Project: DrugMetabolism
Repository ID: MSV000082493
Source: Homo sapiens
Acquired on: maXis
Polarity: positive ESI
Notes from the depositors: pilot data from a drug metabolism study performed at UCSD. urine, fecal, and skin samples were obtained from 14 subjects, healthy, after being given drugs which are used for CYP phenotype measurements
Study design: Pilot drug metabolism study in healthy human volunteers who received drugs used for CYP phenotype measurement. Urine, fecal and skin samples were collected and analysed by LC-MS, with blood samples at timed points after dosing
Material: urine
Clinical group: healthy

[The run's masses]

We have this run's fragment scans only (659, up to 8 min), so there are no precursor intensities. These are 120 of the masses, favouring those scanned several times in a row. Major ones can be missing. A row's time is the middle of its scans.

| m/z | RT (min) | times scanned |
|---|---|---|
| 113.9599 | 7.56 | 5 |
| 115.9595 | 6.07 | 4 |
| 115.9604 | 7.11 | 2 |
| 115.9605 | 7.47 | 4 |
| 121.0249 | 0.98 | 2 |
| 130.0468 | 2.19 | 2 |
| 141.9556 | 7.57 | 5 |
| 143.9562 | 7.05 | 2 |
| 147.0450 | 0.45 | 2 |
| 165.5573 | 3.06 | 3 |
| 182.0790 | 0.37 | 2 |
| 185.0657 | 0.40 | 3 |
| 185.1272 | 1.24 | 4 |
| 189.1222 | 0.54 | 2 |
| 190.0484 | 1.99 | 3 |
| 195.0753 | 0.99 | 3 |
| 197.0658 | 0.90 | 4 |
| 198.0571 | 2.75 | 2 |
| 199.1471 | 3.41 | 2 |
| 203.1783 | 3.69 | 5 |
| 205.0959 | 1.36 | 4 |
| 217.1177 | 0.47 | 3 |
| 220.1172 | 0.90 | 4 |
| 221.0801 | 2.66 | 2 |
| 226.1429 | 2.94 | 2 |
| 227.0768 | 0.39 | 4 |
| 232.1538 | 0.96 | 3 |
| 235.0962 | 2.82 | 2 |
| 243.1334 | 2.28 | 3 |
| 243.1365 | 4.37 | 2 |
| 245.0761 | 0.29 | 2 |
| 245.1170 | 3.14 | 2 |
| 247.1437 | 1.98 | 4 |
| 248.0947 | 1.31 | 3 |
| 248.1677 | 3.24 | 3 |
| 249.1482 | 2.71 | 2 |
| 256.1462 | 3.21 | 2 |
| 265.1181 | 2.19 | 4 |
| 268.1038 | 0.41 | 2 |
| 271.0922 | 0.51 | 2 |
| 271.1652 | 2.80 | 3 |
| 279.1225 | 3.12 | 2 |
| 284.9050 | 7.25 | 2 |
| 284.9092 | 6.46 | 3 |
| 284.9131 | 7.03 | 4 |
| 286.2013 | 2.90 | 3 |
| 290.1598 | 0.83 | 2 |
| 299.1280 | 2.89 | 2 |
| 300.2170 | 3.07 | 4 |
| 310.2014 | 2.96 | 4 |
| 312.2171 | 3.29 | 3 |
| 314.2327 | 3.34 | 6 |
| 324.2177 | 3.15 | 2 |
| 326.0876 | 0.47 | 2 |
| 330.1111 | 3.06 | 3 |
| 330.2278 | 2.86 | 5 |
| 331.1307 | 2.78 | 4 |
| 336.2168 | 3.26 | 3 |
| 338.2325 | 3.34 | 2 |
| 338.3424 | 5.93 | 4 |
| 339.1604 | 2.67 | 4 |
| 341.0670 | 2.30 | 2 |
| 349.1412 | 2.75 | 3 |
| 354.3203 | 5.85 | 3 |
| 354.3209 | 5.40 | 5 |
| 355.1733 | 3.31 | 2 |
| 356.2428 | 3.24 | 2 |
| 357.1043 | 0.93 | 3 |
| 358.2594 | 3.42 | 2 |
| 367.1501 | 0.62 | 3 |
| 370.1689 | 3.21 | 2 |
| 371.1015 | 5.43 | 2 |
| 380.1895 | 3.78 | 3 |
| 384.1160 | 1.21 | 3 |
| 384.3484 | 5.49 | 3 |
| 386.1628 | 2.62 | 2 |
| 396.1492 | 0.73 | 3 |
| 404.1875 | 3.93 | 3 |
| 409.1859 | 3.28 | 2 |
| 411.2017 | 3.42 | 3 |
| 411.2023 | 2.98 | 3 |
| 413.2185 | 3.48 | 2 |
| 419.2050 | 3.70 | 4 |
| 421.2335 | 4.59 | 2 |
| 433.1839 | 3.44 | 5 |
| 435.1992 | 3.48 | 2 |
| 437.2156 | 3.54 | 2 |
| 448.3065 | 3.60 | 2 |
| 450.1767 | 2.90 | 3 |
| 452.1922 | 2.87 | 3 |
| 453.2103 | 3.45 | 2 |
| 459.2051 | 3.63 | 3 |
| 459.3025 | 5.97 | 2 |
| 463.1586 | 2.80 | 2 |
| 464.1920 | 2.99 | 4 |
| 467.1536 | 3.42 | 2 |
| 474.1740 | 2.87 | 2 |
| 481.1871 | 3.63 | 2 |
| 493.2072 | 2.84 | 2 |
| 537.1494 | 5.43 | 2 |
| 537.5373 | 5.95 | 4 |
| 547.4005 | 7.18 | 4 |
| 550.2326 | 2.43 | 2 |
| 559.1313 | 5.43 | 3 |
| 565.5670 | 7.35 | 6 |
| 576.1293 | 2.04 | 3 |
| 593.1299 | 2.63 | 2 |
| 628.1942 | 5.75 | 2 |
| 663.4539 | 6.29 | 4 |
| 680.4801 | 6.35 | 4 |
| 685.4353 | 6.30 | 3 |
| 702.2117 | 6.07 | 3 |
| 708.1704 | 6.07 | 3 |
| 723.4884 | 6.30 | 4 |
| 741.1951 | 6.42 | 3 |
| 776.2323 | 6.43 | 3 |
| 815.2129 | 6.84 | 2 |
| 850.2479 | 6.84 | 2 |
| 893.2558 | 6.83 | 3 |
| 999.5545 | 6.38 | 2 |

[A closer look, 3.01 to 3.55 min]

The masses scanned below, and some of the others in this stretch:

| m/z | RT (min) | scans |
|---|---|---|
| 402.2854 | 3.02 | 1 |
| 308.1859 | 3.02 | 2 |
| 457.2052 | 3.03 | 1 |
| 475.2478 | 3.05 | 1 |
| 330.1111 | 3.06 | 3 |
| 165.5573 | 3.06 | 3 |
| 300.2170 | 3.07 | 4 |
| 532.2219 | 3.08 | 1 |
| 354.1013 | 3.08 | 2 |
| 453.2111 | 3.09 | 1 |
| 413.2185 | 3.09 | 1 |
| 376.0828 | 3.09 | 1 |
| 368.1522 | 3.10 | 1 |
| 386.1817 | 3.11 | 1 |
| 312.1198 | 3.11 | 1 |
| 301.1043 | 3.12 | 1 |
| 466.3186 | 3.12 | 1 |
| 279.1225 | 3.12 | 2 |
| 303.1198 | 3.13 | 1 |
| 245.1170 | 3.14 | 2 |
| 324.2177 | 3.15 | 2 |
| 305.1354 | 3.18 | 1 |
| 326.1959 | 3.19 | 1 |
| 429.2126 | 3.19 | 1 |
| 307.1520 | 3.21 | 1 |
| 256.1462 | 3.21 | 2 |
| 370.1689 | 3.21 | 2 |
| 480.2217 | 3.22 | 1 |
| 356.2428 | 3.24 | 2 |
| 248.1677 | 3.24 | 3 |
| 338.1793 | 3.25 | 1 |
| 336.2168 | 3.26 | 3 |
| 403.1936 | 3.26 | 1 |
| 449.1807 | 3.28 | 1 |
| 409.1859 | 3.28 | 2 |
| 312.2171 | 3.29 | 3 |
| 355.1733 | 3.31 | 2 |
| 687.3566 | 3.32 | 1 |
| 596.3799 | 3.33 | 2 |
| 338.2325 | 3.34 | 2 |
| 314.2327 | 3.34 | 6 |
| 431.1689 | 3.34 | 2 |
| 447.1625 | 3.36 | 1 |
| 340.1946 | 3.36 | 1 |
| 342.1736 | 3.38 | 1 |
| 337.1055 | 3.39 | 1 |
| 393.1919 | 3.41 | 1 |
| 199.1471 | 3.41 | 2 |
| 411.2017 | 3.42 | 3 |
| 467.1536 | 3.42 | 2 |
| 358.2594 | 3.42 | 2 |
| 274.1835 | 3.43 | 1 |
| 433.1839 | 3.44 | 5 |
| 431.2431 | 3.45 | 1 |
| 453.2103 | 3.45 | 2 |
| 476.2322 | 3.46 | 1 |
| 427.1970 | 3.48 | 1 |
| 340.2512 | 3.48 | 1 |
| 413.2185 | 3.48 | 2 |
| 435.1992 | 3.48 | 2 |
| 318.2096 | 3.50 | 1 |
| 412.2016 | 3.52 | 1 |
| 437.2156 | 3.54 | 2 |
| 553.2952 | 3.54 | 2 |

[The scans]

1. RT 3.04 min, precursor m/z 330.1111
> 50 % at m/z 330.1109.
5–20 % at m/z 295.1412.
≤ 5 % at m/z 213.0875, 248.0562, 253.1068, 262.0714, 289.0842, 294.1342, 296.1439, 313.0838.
Tentative composition C16H17ClN5O+. Confidence 0.63.
Peaks: 248.0562: C12H11ClN3O+ (loss of C4H6N2); 253.1068: C14H13N4O+ (loss of C2H4ClN); 262.0714: C13H13ClN3O+ (loss of C3H4N2); 289.0842: C14H14ClN4O+ (loss of C2H3N); 294.1342: C16H16N5O+ (loss of HCl); 313.0838: C16H14ClN4O+ (loss of NH3); 330.1109: C16H17ClN5O+ precursor

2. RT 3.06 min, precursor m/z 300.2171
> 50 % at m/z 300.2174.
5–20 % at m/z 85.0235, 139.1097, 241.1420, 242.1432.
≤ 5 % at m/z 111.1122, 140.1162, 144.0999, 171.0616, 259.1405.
Tentatively the lipid CAR 9:1 (C16H29NO4, [M+H]+). Confidence 0.60.
Peaks: 139.1097: C9H15O+ (loss of C7H15NO3); 144.0999: C7H14NO2+ (loss of C9H16O2); 241.1420: C13H21O4+ (loss of C3H9N); 300.2174: C16H30NO4+ precursor

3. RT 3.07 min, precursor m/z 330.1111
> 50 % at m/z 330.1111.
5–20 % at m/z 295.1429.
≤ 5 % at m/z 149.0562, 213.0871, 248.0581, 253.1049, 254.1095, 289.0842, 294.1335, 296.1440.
Tentative composition C16H17ClN5O+. Confidence 0.63.
Peaks: 248.0581: C12H11ClN3O+ (loss of C4H6N2); 253.1049: C14H13N4O+ (loss of C2H4ClN); 289.0842: C14H14ClN4O+ (loss of C2H3N); 294.1335: C16H16N5O+ (loss of HCl); 330.1111: C16H17ClN5O+ precursor

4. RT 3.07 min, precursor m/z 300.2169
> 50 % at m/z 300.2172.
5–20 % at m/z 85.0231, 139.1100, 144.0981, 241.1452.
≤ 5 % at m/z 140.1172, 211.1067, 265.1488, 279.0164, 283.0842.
Tentative composition C16H30NO4+.

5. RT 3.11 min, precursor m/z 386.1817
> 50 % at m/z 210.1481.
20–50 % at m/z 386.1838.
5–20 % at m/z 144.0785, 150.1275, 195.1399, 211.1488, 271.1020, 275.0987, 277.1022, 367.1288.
Precursor loses C6H8O6 to 210.1481. By mass alone: 150.1275 C10H16N+.

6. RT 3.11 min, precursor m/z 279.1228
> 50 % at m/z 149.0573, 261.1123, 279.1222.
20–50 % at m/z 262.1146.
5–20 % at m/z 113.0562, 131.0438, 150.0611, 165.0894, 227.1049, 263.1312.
Tentative composition C15H19O5+. A better scan would help confirm this.

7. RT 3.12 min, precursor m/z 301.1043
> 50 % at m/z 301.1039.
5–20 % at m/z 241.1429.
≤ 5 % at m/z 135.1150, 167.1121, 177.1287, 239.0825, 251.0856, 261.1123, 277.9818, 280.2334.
Tentative composition C15H18NaO5+. Another ion of the same compound would help confirm this.

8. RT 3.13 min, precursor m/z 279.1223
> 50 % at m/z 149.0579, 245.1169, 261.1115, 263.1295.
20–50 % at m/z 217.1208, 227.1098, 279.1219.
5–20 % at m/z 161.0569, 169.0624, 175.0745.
Composition C15H19O5+; not identified further.

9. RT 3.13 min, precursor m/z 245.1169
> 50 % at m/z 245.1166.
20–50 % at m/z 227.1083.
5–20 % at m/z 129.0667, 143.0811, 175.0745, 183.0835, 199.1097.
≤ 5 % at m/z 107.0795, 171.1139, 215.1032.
Tentative composition C15H17O3+.

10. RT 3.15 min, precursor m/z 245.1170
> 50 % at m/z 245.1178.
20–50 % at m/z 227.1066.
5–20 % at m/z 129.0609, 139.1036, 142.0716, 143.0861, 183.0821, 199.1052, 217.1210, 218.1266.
Tentative composition C15H17O3+.

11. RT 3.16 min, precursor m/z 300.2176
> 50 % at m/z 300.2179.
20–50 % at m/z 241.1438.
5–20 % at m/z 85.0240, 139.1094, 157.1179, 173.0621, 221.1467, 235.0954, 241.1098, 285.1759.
Tentative composition C16H30NO4+.

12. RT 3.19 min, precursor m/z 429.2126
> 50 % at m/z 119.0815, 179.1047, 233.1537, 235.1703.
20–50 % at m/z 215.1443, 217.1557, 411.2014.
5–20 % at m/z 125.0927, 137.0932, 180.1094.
Tentative composition C21H33O9+. Confidence 0.53.
Peaks: 179.1047: C11H15O2+; 215.1443: C15H19O+; 217.1557: C15H21O+; 233.1537: C15H21O2+ (loss of C6H12O7); 235.1703: C15H23O2+ (loss of C6H10O7); 411.2014: C21H31O8+ (loss of H2O)

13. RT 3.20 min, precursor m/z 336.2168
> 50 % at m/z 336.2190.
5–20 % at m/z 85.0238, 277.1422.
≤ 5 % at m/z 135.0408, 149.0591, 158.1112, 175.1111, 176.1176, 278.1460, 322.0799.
Composition C19H30NO4+; not identified further. A better scan would help confirm this.

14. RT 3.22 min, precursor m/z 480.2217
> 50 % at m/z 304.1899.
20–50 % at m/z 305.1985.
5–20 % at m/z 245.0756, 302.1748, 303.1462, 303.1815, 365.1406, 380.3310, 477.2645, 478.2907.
Ranked ion formulas (unconfirmed): C24H34NO9+ 0.19. Precursor loses C6H8O6 to 304.1899.

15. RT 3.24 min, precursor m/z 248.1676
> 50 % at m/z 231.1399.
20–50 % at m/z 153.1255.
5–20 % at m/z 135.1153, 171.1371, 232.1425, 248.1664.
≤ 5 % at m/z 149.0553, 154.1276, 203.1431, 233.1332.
Tentative composition C12H26NO2S+. Confidence 0.80.
Peaks: 135.1153: C10H15+; 153.1255: C10H17O+; 171.1371: C10H19O2+ (loss of C2H7NS); 231.1399: C12H23O2S+ (loss of NH3); 248.1664: C12H26NO2S+ precursor

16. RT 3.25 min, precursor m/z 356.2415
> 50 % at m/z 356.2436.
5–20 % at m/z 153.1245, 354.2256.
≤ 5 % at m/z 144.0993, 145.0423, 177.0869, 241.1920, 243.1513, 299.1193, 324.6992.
Tentative composition C19H34NO5+. A better scan would help confirm this.

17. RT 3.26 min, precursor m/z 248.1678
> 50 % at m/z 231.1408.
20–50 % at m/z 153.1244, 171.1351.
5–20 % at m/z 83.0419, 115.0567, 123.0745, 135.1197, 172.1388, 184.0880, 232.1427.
Tentative composition C12H26NO2S+. Another ion of the same compound would help confirm this. Confidence 0.51.
Peaks: 115.0567: C6H11S+ (loss of C6H15NO2); 231.1408: C12H23O2S+ (loss of NH3)

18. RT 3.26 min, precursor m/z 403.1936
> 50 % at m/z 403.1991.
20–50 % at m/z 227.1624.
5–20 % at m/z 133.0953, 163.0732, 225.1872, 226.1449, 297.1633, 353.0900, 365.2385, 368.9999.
Precursor loses C6H8O6 to 227.1624. By mass alone: 133.0953 C5H13N2O2+.

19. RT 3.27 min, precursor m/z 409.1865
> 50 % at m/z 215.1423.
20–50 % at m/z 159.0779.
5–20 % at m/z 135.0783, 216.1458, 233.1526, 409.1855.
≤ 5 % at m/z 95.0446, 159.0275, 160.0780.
Likely formula C21H28O8 ([M+H]+, ion C21H29O8+). A better scan would help confirm this. Confidence 0.76.
Peaks: 135.0783: C9H11O+; 215.1423: C15H19O+ (loss of C6H10O7); 233.1526: C15H21O2+ (loss of C6H8O6); 409.1855: C21H29O8+ precursor

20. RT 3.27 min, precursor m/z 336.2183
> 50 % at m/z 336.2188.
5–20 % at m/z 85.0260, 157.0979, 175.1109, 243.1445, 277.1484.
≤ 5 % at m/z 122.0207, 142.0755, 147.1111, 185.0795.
Composition C19H30NO4+; not identified further. A better scan would help confirm this.

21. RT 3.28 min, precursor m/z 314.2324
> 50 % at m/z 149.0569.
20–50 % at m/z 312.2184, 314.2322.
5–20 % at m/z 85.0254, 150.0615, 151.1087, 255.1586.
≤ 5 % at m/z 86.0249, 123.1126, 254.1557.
Composition C17H32NO4+; not identified further. A better scan would help confirm this. Some main peaks are unassigned, so the spectrum may be mixed.

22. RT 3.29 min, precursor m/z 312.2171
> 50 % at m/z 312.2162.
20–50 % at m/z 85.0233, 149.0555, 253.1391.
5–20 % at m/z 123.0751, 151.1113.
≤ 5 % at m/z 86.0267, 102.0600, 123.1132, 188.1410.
Tentative composition C17H30NO4+.

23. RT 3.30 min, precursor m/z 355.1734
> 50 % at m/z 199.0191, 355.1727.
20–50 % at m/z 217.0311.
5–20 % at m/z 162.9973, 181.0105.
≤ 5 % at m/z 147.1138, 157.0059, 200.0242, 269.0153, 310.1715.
Likely formula C16H28O7 ([M+Na]+, ion C16H28NaO7+). Confidence 0.76.
Candidates for C16H28O7 [M+Na]+, with the chance of each: 22% CC1CCC(C(C)C)C(OC2OC(C(=O)O)C(O)C(O)C2O)C1; 78% other
Peaks: 199.0191: C6H8NaO6+ (loss of C10H20O); 355.1727: C16H28NaO7+ precursor

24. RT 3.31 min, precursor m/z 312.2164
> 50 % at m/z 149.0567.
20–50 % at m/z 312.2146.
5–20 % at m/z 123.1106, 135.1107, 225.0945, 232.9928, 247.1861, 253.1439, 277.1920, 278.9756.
Tentative composition C17H30NO4+. A better scan would help confirm this. Some main peaks are unassigned, so the spectrum may be mixed.

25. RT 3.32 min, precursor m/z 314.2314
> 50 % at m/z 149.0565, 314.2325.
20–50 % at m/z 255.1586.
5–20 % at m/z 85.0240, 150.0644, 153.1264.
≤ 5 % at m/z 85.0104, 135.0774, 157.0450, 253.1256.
Composition C17H32NO4+; not identified further.

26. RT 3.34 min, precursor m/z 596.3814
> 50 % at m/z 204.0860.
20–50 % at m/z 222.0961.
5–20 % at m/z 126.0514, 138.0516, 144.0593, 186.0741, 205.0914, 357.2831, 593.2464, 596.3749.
Likely formula C32H53NO9 ([M+H]+, ion C32H54NO9+). Confidence 0.93. Class: Steroids and steroid derivatives.
Candidates for C32H53NO9 [M+H]+, with the chance of each: 17% CC(=O)NC1C(OC2CC3C4CCC(C(C)CCC(=O)O)C4(C)CCC3C3(C)CCC(O)CC23)OC(CO)C(O)C1O; 17% CC(=O)NC1C(OC2CCC3(C)C(CCC4C3CC(O)C3(C)C(C(C)CCC(=O)O)CCC43)C2)OC(CO)C(O)C1O; 10% CC(=O)NC1C(OC2CCC3(C)C(C2)CC(O)C2C3CCC3(C)C(C(C)CCC(=O)O)CCC23)OC(CO)C(O)C1O; 8% CC(=O)NC1C(OC2CCC3(C)C(C2)C(O)CC2C4CCC(C(C)CCC(=O)O)C4(C)CCC23)OC(CO)C(O)C1O; 7% CC(=O)NC1C(OC2CC3CC(O)CCC3(C)C3CCC4(C)C(C(C)CCC(=O)O)CCC4C23)OC(CO)C(O)C1O; 41% other
Peaks: 186.0741: C8H12NO4+; 204.0860: C8H14NO5+; 222.0961: C8H16NO6+; 596.3749: C32H54NO9+ precursor

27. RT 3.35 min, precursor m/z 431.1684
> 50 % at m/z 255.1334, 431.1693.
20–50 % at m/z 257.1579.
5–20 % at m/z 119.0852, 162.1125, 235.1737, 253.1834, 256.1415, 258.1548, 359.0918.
Appears at about the same time as scan 19, and together they fit one molecule, C21H28O8, as [M+H]+ there and [M+Na]+ here. So this ion is probably C21H28NaO8+.
Peaks: 119.0852: C9H11+; 255.1334: C15H20NaO2+ (loss of C6H8O6); 431.1693: C21H28NaO8+ precursor

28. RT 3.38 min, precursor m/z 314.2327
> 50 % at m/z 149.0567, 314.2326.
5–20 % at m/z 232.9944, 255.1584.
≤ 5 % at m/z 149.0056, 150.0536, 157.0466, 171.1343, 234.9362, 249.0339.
Composition C17H32NO4+; not identified further. A better scan would help confirm this.

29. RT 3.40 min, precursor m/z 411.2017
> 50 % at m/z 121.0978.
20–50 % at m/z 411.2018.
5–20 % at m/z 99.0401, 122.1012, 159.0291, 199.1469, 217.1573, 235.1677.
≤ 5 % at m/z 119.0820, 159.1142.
Tentative composition C21H31O8+. Another ion of the same compound would help confirm this. Some main peaks are unassigned, so the spectrum may be mixed.

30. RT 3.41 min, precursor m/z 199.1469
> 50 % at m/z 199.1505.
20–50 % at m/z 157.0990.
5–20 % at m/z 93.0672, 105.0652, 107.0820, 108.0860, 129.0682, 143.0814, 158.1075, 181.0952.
Precursor loses C3H6 to 157.0990.

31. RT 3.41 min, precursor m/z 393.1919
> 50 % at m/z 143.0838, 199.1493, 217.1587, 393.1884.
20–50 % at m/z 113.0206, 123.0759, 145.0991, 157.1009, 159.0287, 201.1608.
Tentative composition C21H29O7+. Confidence 0.57.
Peaks: 143.0838: C11H11+; 145.0991: C11H13+; 157.1009: C12H13+; 159.0287: C6H7O5+; 199.1493: C15H19+ (loss of C6H10O7); 201.1608: C15H21+ (loss of C6H8O7); 217.1587: C15H21O+ (loss of C6H8O6); 393.1884: C21H29O7+ precursor

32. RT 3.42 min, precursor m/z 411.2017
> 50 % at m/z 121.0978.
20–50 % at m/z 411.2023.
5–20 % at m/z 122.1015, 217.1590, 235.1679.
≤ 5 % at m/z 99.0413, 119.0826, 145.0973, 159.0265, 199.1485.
Tentative composition C21H31O8+. Another ion of the same compound would help confirm this. Some main peaks are unassigned, so the spectrum may be mixed.

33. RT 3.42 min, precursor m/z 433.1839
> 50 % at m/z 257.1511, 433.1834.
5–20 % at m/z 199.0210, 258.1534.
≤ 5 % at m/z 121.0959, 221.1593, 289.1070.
Tentative composition C21H30NaO8+. A better scan would help confirm this. Confidence 0.77.
Peaks: 257.1511: C15H22NaO2+ (loss of C6H8O6); 433.1834: C21H30NaO8+ precursor

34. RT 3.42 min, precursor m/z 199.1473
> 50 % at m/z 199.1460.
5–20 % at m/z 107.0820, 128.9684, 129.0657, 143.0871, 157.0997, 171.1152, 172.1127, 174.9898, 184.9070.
Tentative composition C15H19+. A better scan would help confirm this.

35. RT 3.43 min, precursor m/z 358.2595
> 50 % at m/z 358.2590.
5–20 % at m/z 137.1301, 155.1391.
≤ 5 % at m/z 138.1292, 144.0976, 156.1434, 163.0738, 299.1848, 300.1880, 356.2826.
Composition C19H36NO5+; not identified further. A better scan would help confirm this.

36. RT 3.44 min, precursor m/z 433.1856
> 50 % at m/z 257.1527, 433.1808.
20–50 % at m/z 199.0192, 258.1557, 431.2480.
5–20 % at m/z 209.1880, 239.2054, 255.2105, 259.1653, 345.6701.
Tentative composition C21H30NaO8+. A better scan would help confirm this. Confidence 0.71.
Peaks: 199.0192: C6H8NaO6+; 433.1808: C21H30NaO8+ precursor

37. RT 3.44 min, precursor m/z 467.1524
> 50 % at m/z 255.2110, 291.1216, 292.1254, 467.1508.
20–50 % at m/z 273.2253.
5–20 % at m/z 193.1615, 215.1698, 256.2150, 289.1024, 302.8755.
Likely formula C20H28O11 ([M+Na]+, ion C20H28NaO11+). A better scan would help confirm this. Confidence 0.80.
Candidates for C20H28O11 [M+Na]+, with the chance of each: 13% CC12CCC(C(=O)OC3OC(C(=O)O)C(O)C(O)C3O)C(CCC(=O)O)C1CCC2=O; 87% other
Peaks: 289.1024: C14H18NaO5+ (loss of C6H10O6); 467.1508: C20H28NaO11+ precursor

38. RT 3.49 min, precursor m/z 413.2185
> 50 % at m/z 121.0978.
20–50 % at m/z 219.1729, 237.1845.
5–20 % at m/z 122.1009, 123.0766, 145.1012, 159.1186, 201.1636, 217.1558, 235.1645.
Precursor loses C6H8O6 to 237.1845. By mass alone: 145.1012 C11H13+.

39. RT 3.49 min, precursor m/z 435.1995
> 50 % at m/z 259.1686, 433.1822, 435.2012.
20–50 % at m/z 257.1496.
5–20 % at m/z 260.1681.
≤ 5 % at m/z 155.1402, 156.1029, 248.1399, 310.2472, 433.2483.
Precursor loses C6H8O6 to 259.1686. By mass alone: 156.1029 C8H14NO2+.

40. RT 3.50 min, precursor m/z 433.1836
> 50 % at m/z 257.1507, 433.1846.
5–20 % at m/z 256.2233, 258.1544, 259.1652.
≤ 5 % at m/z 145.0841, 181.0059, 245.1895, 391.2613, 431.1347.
Tentative composition C21H30NaO8+. Confidence 0.55.
Peaks: 145.0841: C7H13O3+; 245.1895: C17H25O+ (loss of C4H5NaO7); 257.1507: C15H22NaO2+ (loss of C6H8O6); 259.1652: C15H24NaO2+ (loss of C6H6O6); 433.1846: C21H30NaO8+ precursor

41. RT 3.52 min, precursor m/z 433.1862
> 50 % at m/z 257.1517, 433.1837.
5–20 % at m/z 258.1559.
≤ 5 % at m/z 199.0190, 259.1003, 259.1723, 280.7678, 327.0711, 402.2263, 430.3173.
Tentative composition C21H30NaO8+. A better scan would help confirm this. Confidence 0.56.

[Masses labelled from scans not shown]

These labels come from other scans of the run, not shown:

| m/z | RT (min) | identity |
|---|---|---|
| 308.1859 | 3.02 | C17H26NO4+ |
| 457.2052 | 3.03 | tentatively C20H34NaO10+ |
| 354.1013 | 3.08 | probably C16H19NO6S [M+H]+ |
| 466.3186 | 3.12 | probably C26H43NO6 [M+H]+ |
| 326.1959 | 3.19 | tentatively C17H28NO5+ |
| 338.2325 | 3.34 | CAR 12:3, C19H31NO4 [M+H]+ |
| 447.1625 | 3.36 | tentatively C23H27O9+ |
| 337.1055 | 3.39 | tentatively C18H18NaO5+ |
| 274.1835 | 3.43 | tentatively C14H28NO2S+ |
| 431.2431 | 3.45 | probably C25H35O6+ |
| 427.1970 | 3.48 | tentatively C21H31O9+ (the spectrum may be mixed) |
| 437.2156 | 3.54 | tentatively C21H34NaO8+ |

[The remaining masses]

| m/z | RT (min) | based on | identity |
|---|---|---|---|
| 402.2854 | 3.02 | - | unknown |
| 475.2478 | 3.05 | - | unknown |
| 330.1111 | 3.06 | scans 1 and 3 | tentatively C16H17ClN5O+ |
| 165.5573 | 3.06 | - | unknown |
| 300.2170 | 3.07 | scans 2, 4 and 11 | tentatively CAR 9:1, C16H29NO4 [M+H]+ |
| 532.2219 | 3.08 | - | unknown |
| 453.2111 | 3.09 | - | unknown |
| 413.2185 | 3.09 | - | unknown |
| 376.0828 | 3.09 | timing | probably [M+Na]+ of the molecule that gives 354.1013 (C16H19NO6S) |
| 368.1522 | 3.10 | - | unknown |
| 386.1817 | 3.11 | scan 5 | unknown |
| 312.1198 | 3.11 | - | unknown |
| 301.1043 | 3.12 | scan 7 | tentatively C15H18NaO5+ |
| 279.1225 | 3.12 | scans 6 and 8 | tentatively C15H19O5+ |
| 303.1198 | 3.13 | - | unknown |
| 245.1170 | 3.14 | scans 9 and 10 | tentatively C15H17O3+ |
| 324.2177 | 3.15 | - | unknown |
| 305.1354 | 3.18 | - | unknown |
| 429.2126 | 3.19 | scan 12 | tentatively C21H33O9+ |
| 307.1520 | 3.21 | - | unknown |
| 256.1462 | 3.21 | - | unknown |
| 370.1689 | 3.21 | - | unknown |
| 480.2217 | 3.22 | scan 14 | unknown |
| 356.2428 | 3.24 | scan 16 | tentatively C19H34NO5+ |
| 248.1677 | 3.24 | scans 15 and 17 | tentatively C12H26NO2S+ |
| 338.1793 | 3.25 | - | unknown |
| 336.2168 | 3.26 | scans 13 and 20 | probably C19H30NO4+ |
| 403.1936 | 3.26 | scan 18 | unknown |
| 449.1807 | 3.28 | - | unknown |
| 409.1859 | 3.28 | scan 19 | probably C21H28O8 [M+H]+ |
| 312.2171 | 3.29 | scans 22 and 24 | tentatively C17H30NO4+ |
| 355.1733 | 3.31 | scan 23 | probably C16H28O7 [M+Na]+ |
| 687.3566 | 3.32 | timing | probably [2M+Na]+ of the molecule that gives 355.1733 (C16H28O7) |
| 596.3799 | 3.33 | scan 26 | probably C32H53NO9 [M+H]+ |
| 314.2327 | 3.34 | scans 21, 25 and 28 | probably C17H32NO4+ (the spectrum may be mixed) |
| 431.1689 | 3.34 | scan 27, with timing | probably [M+Na]+ of the molecule that gives 409.1859 (C21H28O8) |
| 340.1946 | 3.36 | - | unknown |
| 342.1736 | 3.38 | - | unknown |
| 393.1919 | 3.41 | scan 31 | tentatively C21H29O7+ |
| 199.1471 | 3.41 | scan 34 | tentatively C15H19+ |
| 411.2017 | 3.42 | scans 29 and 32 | tentatively C21H31O8+ (the spectrum may be mixed) |
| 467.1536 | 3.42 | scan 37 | probably C20H28O11 [M+Na]+ |
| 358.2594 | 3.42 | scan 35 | probably C19H36NO5+ |
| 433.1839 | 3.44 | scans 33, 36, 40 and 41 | tentatively C21H30NaO8+ |
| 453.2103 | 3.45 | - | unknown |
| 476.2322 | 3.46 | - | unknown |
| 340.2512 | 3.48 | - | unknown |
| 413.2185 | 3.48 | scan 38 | unknown |
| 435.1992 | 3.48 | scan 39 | unknown |
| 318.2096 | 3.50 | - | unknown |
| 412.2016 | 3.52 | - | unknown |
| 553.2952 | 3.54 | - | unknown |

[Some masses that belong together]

- At 3.08 min, 2 masses probably come from one molecule, C16H19NO6S: 354.1013 [M+H]+ and 376.0828 [M+Na]+.
- At 3.28 min, 2 masses probably come from one molecule, C21H28O8: 409.1859 [M+H]+ and 431.1689 [M+Na]+.
- At 3.31 min, 2 masses probably come from one molecule, C16H28O7: 355.1733 [M+Na]+ and 687.3566 [2M+Na]+.